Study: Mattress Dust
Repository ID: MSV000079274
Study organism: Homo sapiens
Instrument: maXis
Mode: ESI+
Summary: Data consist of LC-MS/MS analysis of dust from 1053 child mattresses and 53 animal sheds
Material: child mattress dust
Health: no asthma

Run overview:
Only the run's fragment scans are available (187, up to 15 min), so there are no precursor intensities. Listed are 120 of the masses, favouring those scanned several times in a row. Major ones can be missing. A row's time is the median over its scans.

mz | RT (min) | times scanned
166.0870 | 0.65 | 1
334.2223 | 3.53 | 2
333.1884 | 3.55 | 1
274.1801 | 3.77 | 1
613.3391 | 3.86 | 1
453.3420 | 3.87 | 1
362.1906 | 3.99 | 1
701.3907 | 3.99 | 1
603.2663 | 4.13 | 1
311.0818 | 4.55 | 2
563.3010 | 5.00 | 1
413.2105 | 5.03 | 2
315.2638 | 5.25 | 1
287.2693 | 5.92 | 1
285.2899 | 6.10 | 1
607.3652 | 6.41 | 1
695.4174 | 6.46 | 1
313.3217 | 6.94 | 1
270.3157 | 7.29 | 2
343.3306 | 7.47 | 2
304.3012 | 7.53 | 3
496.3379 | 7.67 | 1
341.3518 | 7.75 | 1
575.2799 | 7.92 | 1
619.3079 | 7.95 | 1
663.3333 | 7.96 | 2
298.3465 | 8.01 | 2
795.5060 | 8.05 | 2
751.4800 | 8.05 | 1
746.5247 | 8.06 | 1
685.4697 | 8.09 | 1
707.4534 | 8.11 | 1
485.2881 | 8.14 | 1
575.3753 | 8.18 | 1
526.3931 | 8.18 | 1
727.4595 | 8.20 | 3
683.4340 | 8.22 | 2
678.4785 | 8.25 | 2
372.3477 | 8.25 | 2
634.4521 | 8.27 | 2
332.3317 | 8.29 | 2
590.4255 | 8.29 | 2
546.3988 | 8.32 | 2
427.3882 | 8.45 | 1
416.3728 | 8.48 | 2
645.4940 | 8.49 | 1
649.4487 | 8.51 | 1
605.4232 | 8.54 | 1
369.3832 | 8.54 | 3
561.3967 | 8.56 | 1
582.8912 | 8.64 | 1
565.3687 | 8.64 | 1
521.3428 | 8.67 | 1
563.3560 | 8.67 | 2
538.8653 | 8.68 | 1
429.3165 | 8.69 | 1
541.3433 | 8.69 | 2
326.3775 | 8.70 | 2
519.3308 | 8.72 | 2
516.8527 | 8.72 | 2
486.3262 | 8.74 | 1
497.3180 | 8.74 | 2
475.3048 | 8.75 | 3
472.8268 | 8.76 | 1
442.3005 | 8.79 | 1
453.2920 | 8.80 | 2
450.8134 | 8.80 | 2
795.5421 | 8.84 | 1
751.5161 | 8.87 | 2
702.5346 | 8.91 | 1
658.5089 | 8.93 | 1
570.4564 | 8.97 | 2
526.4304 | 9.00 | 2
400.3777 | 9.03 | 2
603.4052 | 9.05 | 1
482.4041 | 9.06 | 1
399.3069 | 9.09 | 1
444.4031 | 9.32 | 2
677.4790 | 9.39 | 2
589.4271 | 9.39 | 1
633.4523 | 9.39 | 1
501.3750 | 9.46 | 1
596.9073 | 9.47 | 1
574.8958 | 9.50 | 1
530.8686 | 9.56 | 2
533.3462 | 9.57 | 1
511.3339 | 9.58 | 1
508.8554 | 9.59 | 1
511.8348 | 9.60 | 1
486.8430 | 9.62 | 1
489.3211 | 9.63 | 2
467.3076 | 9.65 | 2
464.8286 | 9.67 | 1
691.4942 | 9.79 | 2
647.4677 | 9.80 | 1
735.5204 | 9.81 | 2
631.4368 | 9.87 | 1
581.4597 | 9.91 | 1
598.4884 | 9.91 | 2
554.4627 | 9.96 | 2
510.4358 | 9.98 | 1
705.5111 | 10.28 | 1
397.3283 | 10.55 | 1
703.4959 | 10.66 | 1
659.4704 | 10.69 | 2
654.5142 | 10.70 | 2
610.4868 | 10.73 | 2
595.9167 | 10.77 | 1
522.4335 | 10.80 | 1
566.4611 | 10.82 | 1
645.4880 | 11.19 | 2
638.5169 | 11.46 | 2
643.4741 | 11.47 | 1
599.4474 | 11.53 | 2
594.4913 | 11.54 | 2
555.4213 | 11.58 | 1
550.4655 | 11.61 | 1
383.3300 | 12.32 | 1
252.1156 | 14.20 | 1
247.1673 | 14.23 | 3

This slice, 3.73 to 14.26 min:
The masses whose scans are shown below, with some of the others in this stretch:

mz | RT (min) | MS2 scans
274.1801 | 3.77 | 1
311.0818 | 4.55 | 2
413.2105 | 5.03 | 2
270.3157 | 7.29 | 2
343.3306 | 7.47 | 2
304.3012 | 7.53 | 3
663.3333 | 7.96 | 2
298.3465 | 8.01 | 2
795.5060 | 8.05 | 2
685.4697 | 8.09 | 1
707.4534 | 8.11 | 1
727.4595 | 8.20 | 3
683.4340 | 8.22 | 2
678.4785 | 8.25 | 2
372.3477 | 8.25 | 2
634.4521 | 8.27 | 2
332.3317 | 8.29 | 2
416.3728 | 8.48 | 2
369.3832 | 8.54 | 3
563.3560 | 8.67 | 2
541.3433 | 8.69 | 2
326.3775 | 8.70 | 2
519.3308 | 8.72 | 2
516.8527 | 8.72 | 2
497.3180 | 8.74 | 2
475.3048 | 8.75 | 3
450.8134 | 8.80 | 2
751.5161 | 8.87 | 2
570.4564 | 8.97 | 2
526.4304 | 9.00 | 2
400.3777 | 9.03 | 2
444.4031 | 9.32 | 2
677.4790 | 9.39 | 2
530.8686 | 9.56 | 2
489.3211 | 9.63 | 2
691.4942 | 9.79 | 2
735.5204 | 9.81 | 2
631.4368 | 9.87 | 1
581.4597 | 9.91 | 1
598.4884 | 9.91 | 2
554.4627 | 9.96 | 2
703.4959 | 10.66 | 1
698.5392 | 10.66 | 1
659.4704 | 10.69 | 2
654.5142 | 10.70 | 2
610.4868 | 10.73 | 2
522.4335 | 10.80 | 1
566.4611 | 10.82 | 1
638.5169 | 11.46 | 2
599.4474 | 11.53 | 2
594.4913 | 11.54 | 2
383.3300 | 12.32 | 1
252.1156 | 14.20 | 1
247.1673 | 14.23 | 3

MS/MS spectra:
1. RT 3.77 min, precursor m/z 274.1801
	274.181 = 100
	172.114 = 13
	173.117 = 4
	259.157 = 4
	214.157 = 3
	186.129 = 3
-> C17H24NO2+; most likely C17H23NO2 as [M+H]+. No structure assigned.
Fragment ions: 172.114 C12H14N+; 186.129 C13H16N+ loss of C4H8O2; 214.157 C15H20N+ loss of C2H4O2; 274.181 C17H24NO2+ precursor

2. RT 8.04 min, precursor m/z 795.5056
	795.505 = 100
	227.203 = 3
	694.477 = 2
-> Tentatively CCCCCCCCCCCC(=O)OCCOCCOCCOCCOCCOCCOCCOCCOCCOCCOCCOCCOCCO or a related isomer (C38H76O15, [M+Na]+). Another ion of the same compound would help confirm this.
Fragment ions: 227.203 C14H27O2+; 795.505 C38H76NaO15+ precursor

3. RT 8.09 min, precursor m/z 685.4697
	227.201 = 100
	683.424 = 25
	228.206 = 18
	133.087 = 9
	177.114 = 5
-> Tentatively CCCCCCCCCCCC(=O)OCCOCCOCCOCCOCCOCCOCCOCCOCCOCCOCCO or a related isomer (C34H68O13, [M+H]+). Likely class: Fatty Acyls.
Fragment ions: 227.201 C14H27O2+

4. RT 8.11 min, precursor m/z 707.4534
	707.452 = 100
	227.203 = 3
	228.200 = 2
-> Elutes with scan 3, and the two masses fit one molecule, C34H68O13, as [M+H]+ there and [M+Na]+ here. [M+Na]+ of C34H68O13; probably CCCCCCCCCCCC(=O)OCCOCCOCCOCCOCCOCCOCCOCCOCCOCCOCCO or a near isomer.
Fragment ions: 227.203 C14H27O2+; 707.452 C34H68NaO13+ precursor

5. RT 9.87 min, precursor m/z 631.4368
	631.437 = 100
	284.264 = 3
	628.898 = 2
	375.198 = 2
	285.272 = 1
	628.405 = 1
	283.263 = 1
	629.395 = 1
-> Best ion formula, uncertain: C32H64NaO10+. Another ion of the same compound would help confirm this.

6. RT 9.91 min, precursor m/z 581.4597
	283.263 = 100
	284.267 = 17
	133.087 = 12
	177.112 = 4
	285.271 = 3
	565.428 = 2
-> Tentatively CCCCCCCCCCCCCCCOCCOCCOCCOCCOCCOCCOCCOCCO or a related isomer (C31H64O9, [M+H]+).
Fragment ions: 283.263 C18H35O2+

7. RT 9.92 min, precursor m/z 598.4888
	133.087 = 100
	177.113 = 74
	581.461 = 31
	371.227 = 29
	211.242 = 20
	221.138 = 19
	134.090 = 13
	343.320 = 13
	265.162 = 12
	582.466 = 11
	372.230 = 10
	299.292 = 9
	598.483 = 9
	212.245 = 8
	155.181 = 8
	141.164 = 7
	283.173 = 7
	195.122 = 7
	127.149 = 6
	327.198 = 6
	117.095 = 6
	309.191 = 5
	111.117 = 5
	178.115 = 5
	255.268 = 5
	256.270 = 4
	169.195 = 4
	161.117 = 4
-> Appears at about the same time as scan 6, and the two masses fit one molecule, C31H64O9, as [M+H]+ there and [M+NH4]+ here. Tentatively CCCCCCCCCCCCCCCOCCOCCOCCOCCOCCOCCOCCOCCO or a related isomer (C31H64O9, [M+NH4]+). Likely class: Organooxygen compounds.
Structure candidates for C31H64O9 [M+NH4]+, most likely first: CCCCCCCCCCCCCCCOCCOCCOCCOCCOCCOCCOCCOCCO: 0.41; not listed: 0.59
Fragment ions: 111.117 C8H15+; 127.149 C9H19+; 141.164 C10H21+; 155.181 C11H23+; 161.117 C8H17O3+; 169.195 C12H25+; 195.122 C8H19O5+; 211.242 C15H31+; 255.268 C17H35O+; 265.162 C12H25O6+; 283.173 C12H27O7+; 299.292 C19H39O2+; 309.191 C14H29O7+; 371.227 C16H35O9+; 581.461 C31H65O9+ loss of NH3; 598.483 C31H68NO9+ precursor

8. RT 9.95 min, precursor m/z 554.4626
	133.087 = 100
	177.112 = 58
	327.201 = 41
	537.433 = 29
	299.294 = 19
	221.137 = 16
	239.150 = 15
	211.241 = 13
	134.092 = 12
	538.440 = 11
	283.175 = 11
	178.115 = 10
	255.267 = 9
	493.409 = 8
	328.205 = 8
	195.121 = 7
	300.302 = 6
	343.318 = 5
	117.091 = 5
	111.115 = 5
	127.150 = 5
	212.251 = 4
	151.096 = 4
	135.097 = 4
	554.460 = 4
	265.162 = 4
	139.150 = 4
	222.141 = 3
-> Tentatively CCCCCCCCCCCCCCCOCCOCCOCCOCCOCCOCCOCCO or a related isomer (C29H60O8, [M+NH4]+). Likely class: Organooxygen compounds.
Fragment ions: 117.091 C6H13O2+; 151.096 C6H15O4+; 195.121 C8H19O5+; 211.241 C15H31+; 239.150 C10H23O6+; 255.267 C17H35O+; 283.175 C12H27O7+; 299.294 C19H39O2+; 327.201 C14H31O8+; 493.409 C27H57O7+ loss of C2H7NO; 537.433 C29H61O8+ loss of NH3; 554.460 C29H64NO8+ precursor

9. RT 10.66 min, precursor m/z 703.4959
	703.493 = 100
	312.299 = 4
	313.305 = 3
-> Tentatively CCCCCCCCCCCCCCCCCC(=O)OCCOCCOCCOCCOCCOCCOCCOCCOCCO or a related isomer (C36H72O11, [M+Na]+). Likely class: Fatty Acyls. Another ion of the same compound would help confirm this.

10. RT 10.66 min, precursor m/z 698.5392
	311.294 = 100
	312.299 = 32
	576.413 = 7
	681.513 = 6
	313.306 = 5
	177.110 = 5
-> Elutes with scan 9, and the two masses fit one molecule, C36H72O11, as [M+Na]+ there and [M+NH4]+ here. Tentatively CCCCCCCCCCCCCCCCCC(=O)OCCOCCOCCOCCOCCOCCOCCOCCOCCO or a related isomer (C36H72O11, [M+NH4]+). This scan alone may not settle the call.
Fragment ions: 311.294 C20H39O2+; 313.306 C20H41O2+; 681.513 C36H73O11+ loss of NH3

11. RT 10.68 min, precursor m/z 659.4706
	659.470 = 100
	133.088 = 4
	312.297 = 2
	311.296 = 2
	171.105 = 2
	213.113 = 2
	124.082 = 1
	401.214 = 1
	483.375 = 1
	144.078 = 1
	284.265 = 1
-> Best ion formula, uncertain: C34H68NaO10+. This scan alone may not settle the call.

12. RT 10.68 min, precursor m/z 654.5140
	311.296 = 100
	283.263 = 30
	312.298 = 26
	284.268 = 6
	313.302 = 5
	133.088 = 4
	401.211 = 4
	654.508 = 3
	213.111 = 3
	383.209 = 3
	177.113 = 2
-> [M+NH4]+ of C34H68O10; probably CCCCCCCCCCCCCCCCCC(=O)OCCOCCOCCOCCOCCOCCOCCOCCO or a near isomer. Likely class: Fatty Acyls.
Fragment ions: 283.263 C18H35O2+; 311.296 C20H39O2+; 654.508 C34H72NO10+ precursor

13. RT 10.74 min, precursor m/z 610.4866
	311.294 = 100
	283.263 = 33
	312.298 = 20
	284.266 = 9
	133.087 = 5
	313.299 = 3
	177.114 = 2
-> Tentatively CCCCCCCCCCCCCCCCCC(=O)OCCOCCOCCOCCOCCOCCOCCO or a related isomer (C32H64O9, [M+NH4]+). Likely class: Fatty Acyls.
Fragment ions: 283.263 C18H35O2+; 311.294 C20H39O2+

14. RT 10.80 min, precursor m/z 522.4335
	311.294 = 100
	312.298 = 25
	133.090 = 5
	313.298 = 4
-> The ion is C28H60NO7+. Some main peaks are unassigned, so the spectrum may be mixed.

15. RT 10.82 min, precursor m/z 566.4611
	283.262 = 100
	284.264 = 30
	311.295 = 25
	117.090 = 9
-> Tentatively CCCCCCCCCCCCCCCCCC(=O)OCCOCCOCCOCCOCCOCCO or a related isomer (C30H60O8, [M+NH4]+). Likely class: Fatty Acyls. This scan alone may not settle the call.
Fragment ions: 117.090 C6H13O2+; 283.262 C18H35O2+; 311.295 C20H39O2+

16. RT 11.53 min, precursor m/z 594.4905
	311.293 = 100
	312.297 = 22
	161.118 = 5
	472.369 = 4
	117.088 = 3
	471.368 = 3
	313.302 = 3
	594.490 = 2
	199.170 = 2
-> Tentatively CCCCCCCCCCCCCCCCCC(=O)OCCOCCOCCOCCOCCOCCOCC or a related isomer (C32H64O8, [M+NH4]+). Likely class: Fatty Acyls.
Fragment ions: 161.118 C8H17O3+; 311.293 C20H39O2+; 594.490 C32H68NO8+ precursor

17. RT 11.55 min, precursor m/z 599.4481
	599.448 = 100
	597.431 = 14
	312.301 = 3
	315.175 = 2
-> Elutes with scan 16, and together they fit one molecule, C32H64O8, as [M+NH4]+ there and [M+Na]+ here. That would make the ion C32H64NaO8+.

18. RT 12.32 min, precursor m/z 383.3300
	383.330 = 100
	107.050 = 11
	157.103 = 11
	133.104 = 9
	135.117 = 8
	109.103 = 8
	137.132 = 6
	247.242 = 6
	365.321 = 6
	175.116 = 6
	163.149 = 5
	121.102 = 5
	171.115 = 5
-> Tentatively Cholest-4,6-Dien-3-One, CC(C)CCCC(C)C1CCC2C3C=CC4=CC(=O)CCC4(C)C3CCC12C (C27H42O, [M+H]+). Likely class: Steroids and steroid derivatives.
Structure candidates for C27H42O [M+H]+, most likely first: Cholest-4,6-Dien-3-One, CC(C)CCCC(C)C1CCC2C3C=CC4=CC(=O)CCC4(C)C3CCC12C: 0.56; 3,5-cholestadien-7-one, CC(C)CCCC(C)C1CCC2C3C(=O)C=C4C=CCCC4(C)C3CCC12C: 0.05; C=C1C=CC(O)CC1=CC=C1CCCC2(C)C1CCC2C(C)CCCC(C)C (in silico): 0.03; not listed: 0.36
Fragment ions: 107.050 C7H7O+; 121.102 C9H13+; 135.117 C10H15+; 137.132 C10H17+; 157.103 C12H13+; 163.149 C12H19+; 171.115 C13H15+; 247.242 C18H31+; 365.321 C27H41+ loss of H2O; 383.330 C27H43O+ precursor

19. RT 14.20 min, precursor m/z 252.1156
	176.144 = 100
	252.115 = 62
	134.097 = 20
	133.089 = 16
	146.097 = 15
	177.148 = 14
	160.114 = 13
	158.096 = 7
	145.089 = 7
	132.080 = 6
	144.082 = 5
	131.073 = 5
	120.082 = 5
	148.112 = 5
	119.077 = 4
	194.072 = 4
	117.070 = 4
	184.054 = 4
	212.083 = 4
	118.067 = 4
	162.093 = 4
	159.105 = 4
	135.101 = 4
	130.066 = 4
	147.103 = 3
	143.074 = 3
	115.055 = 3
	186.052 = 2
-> Ranked ion formulas (unconfirmed): C12H18N3OS+, score 0.34. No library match.

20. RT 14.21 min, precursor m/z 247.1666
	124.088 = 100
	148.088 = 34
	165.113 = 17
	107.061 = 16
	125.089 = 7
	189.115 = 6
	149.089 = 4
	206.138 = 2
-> Best ion formula, uncertain: C12H19N6+.
Fragment ions: 107.061 C6H7N2+; 124.088 C6H10N3+; 148.088 C8H10N3+ loss of C4H9N3; 165.113 C8H13N4+ loss of C4H6N2; 189.115 C10H13N4+ loss of C2H6N2

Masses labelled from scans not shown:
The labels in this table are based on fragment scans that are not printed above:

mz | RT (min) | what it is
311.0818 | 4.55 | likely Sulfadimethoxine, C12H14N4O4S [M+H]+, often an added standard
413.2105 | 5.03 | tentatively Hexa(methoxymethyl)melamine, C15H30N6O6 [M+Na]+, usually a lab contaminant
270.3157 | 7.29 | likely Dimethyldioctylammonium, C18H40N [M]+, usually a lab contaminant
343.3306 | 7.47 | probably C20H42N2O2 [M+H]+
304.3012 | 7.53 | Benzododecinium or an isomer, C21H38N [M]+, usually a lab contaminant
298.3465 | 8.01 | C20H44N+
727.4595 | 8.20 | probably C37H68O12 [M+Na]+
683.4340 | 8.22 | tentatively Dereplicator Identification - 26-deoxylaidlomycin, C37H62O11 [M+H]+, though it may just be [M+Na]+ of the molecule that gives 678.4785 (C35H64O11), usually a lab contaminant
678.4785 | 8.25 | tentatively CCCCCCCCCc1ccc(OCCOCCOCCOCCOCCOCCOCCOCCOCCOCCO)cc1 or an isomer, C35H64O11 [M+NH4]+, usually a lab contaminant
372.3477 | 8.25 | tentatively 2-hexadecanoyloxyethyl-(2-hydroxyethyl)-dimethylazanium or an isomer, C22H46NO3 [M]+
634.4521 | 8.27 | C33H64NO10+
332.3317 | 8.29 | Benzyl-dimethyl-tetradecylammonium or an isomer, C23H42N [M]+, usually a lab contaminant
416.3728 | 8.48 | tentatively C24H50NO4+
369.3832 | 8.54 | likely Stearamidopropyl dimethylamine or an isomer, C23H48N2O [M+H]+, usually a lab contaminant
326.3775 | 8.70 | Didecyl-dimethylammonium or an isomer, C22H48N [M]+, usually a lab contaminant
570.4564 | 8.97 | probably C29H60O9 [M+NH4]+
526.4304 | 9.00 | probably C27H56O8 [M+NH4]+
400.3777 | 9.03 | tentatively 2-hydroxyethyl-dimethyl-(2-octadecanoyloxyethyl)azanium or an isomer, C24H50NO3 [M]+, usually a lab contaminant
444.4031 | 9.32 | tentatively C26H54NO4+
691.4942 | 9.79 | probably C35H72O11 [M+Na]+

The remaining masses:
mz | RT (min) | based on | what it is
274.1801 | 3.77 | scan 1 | probably C17H23NO2 [M+H]+
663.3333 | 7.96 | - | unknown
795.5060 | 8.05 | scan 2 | tentatively CCCCCCCCCCCC(=O)OCCOCCOCCOCCOCCOCCOCCOCCOCCOCCOCCOCCOCCO or an isomer, C38H76O15 [M+Na]+, usually a lab contaminant
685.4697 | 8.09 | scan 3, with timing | probably [M+H]+ of the molecule that gives 707.4534 (C34H68O13), usually a lab contaminant
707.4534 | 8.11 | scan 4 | likely CCCCCCCCCCCC(=O)OCCOCCOCCOCCOCCOCCOCCOCCOCCOCCOCCO or an isomer, C34H68O13 [M+Na]+, usually a lab contaminant
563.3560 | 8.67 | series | likely an ethoxylated polymer, one of a series with steps of C2H4O
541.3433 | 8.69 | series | likely an ethoxylated polymer, one of a series with steps of C2H4O
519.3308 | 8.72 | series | likely an ethoxylated polymer, one of a series with steps of C2H4O
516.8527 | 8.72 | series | likely an ethoxylated polymer, one of a series with steps of C2H4O
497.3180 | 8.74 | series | likely an ethoxylated polymer, one of a series with steps of C2H4O
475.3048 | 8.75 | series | likely an ethoxylated polymer, one of a series with steps of C2H4O
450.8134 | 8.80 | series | likely an ethoxylated polymer, one of a series with steps of C2H4O
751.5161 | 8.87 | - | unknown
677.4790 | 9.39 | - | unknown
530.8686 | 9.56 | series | likely an ethoxylated polymer, one of a series with steps of C2H4O
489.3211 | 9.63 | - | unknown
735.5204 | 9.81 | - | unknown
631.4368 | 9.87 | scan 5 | tentatively C32H64NaO10+
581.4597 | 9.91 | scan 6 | tentatively CCCCCCCCCCCCCCCOCCOCCOCCOCCOCCOCCOCCOCCO or an isomer, C31H64O9 [M+H]+, usually a lab contaminant
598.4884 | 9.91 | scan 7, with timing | probably [M+NH4]+ of the molecule that gives 581.4597 (tentatively CCCCCCCCCCCCCCCOCCOCCOCCOCCOCCOCCOCCOCCO or an isomer), usually a lab contaminant
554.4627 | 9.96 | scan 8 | tentatively CCCCCCCCCCCCCCCOCCOCCOCCOCCOCCOCCOCCO or an isomer, C29H60O8 [M+NH4]+, usually a lab contaminant
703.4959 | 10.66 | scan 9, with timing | probably [M+Na]+ of the molecule that gives 698.5392 (C36H72O11), usually a lab contaminant
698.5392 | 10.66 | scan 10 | tentatively CCCCCCCCCCCCCCCCCC(=O)OCCOCCOCCOCCOCCOCCOCCOCCOCCO or an isomer, C36H72O11 [M+NH4]+, usually a lab contaminant
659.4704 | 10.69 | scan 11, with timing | probably [M+Na]+ of the molecule that gives 654.5142 (C34H68O10), usually a lab contaminant
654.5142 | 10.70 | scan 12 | likely CCCCCCCCCCCCCCCCCC(=O)OCCOCCOCCOCCOCCOCCOCCOCCO or an isomer, C34H68O10 [M+NH4]+, usually a lab contaminant
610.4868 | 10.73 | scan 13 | tentatively CCCCCCCCCCCCCCCCCC(=O)OCCOCCOCCOCCOCCOCCOCCO or an isomer, C32H64O9 [M+NH4]+, usually a lab contaminant
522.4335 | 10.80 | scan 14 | probably C28H60NO7+ (the spectrum may be mixed), in a PEG-type series, so probably a contaminant
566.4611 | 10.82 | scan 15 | tentatively CCCCCCCCCCCCCCCCCC(=O)OCCOCCOCCOCCOCCOCCO or an isomer, C30H60O8 [M+NH4]+, usually a lab contaminant
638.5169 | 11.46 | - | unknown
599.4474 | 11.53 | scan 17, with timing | probably [M+Na]+ of the molecule that gives 594.4913 (tentatively CCCCCCCCCCCCCCCCCC(=O)OCCOCCOCCOCCOCCOCCOCC or an isomer), usually a lab contaminant
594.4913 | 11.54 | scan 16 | tentatively CCCCCCCCCCCCCCCCCC(=O)OCCOCCOCCOCCOCCOCCOCC or an isomer, C32H64O8 [M+NH4]+, usually a lab contaminant
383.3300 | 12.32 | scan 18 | tentatively Cholest-4,6-Dien-3-One, C27H42O [M+H]+
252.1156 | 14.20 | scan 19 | unknown
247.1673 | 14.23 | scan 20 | tentatively C12H19N6+

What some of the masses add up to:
- At 8.11 min, 2 masses probably come from one molecule, likely CCCCCCCCCCCC(=O)OCCOCCOCCOCCOCCOCCOCCOCCOCCOCCOCCO or an isomer (C34H68O13), usually a lab contaminant: 707.4534 [M+Na]+ and 685.4697 [M+H]+.
- At 9.91 min, 2 masses probably come from one molecule, tentatively CCCCCCCCCCCCCCCOCCOCCOCCOCCOCCOCCOCCOCCO or an isomer (C31H64O9), usually a lab contaminant: 581.4597 [M+H]+ and 598.4884 [M+NH4]+.
- At 10.66 min, 2 masses probably come from one molecule, tentatively CCCCCCCCCCCCCCCCCC(=O)OCCOCCOCCOCCOCCOCCOCCOCCOCCO or an isomer (C36H72O11), usually a lab contaminant: 698.5392 [M+NH4]+ and 703.4959 [M+Na]+.
- At 10.70 min, 2 masses probably come from one molecule, likely CCCCCCCCCCCCCCCCCC(=O)OCCOCCOCCOCCOCCOCCOCCOCCO or an isomer (C34H68O10), usually a lab contaminant: 654.5142 [M+NH4]+ and 659.4704 [M+Na]+.
- At 11.54 min, 2 masses probably come from one molecule, tentatively CCCCCCCCCCCCCCCCCC(=O)OCCOCCOCCOCCOCCOCCOCC or an isomer (C32H64O8), usually a lab contaminant: 594.4913 [M+NH4]+ and 599.4474 [M+Na]+.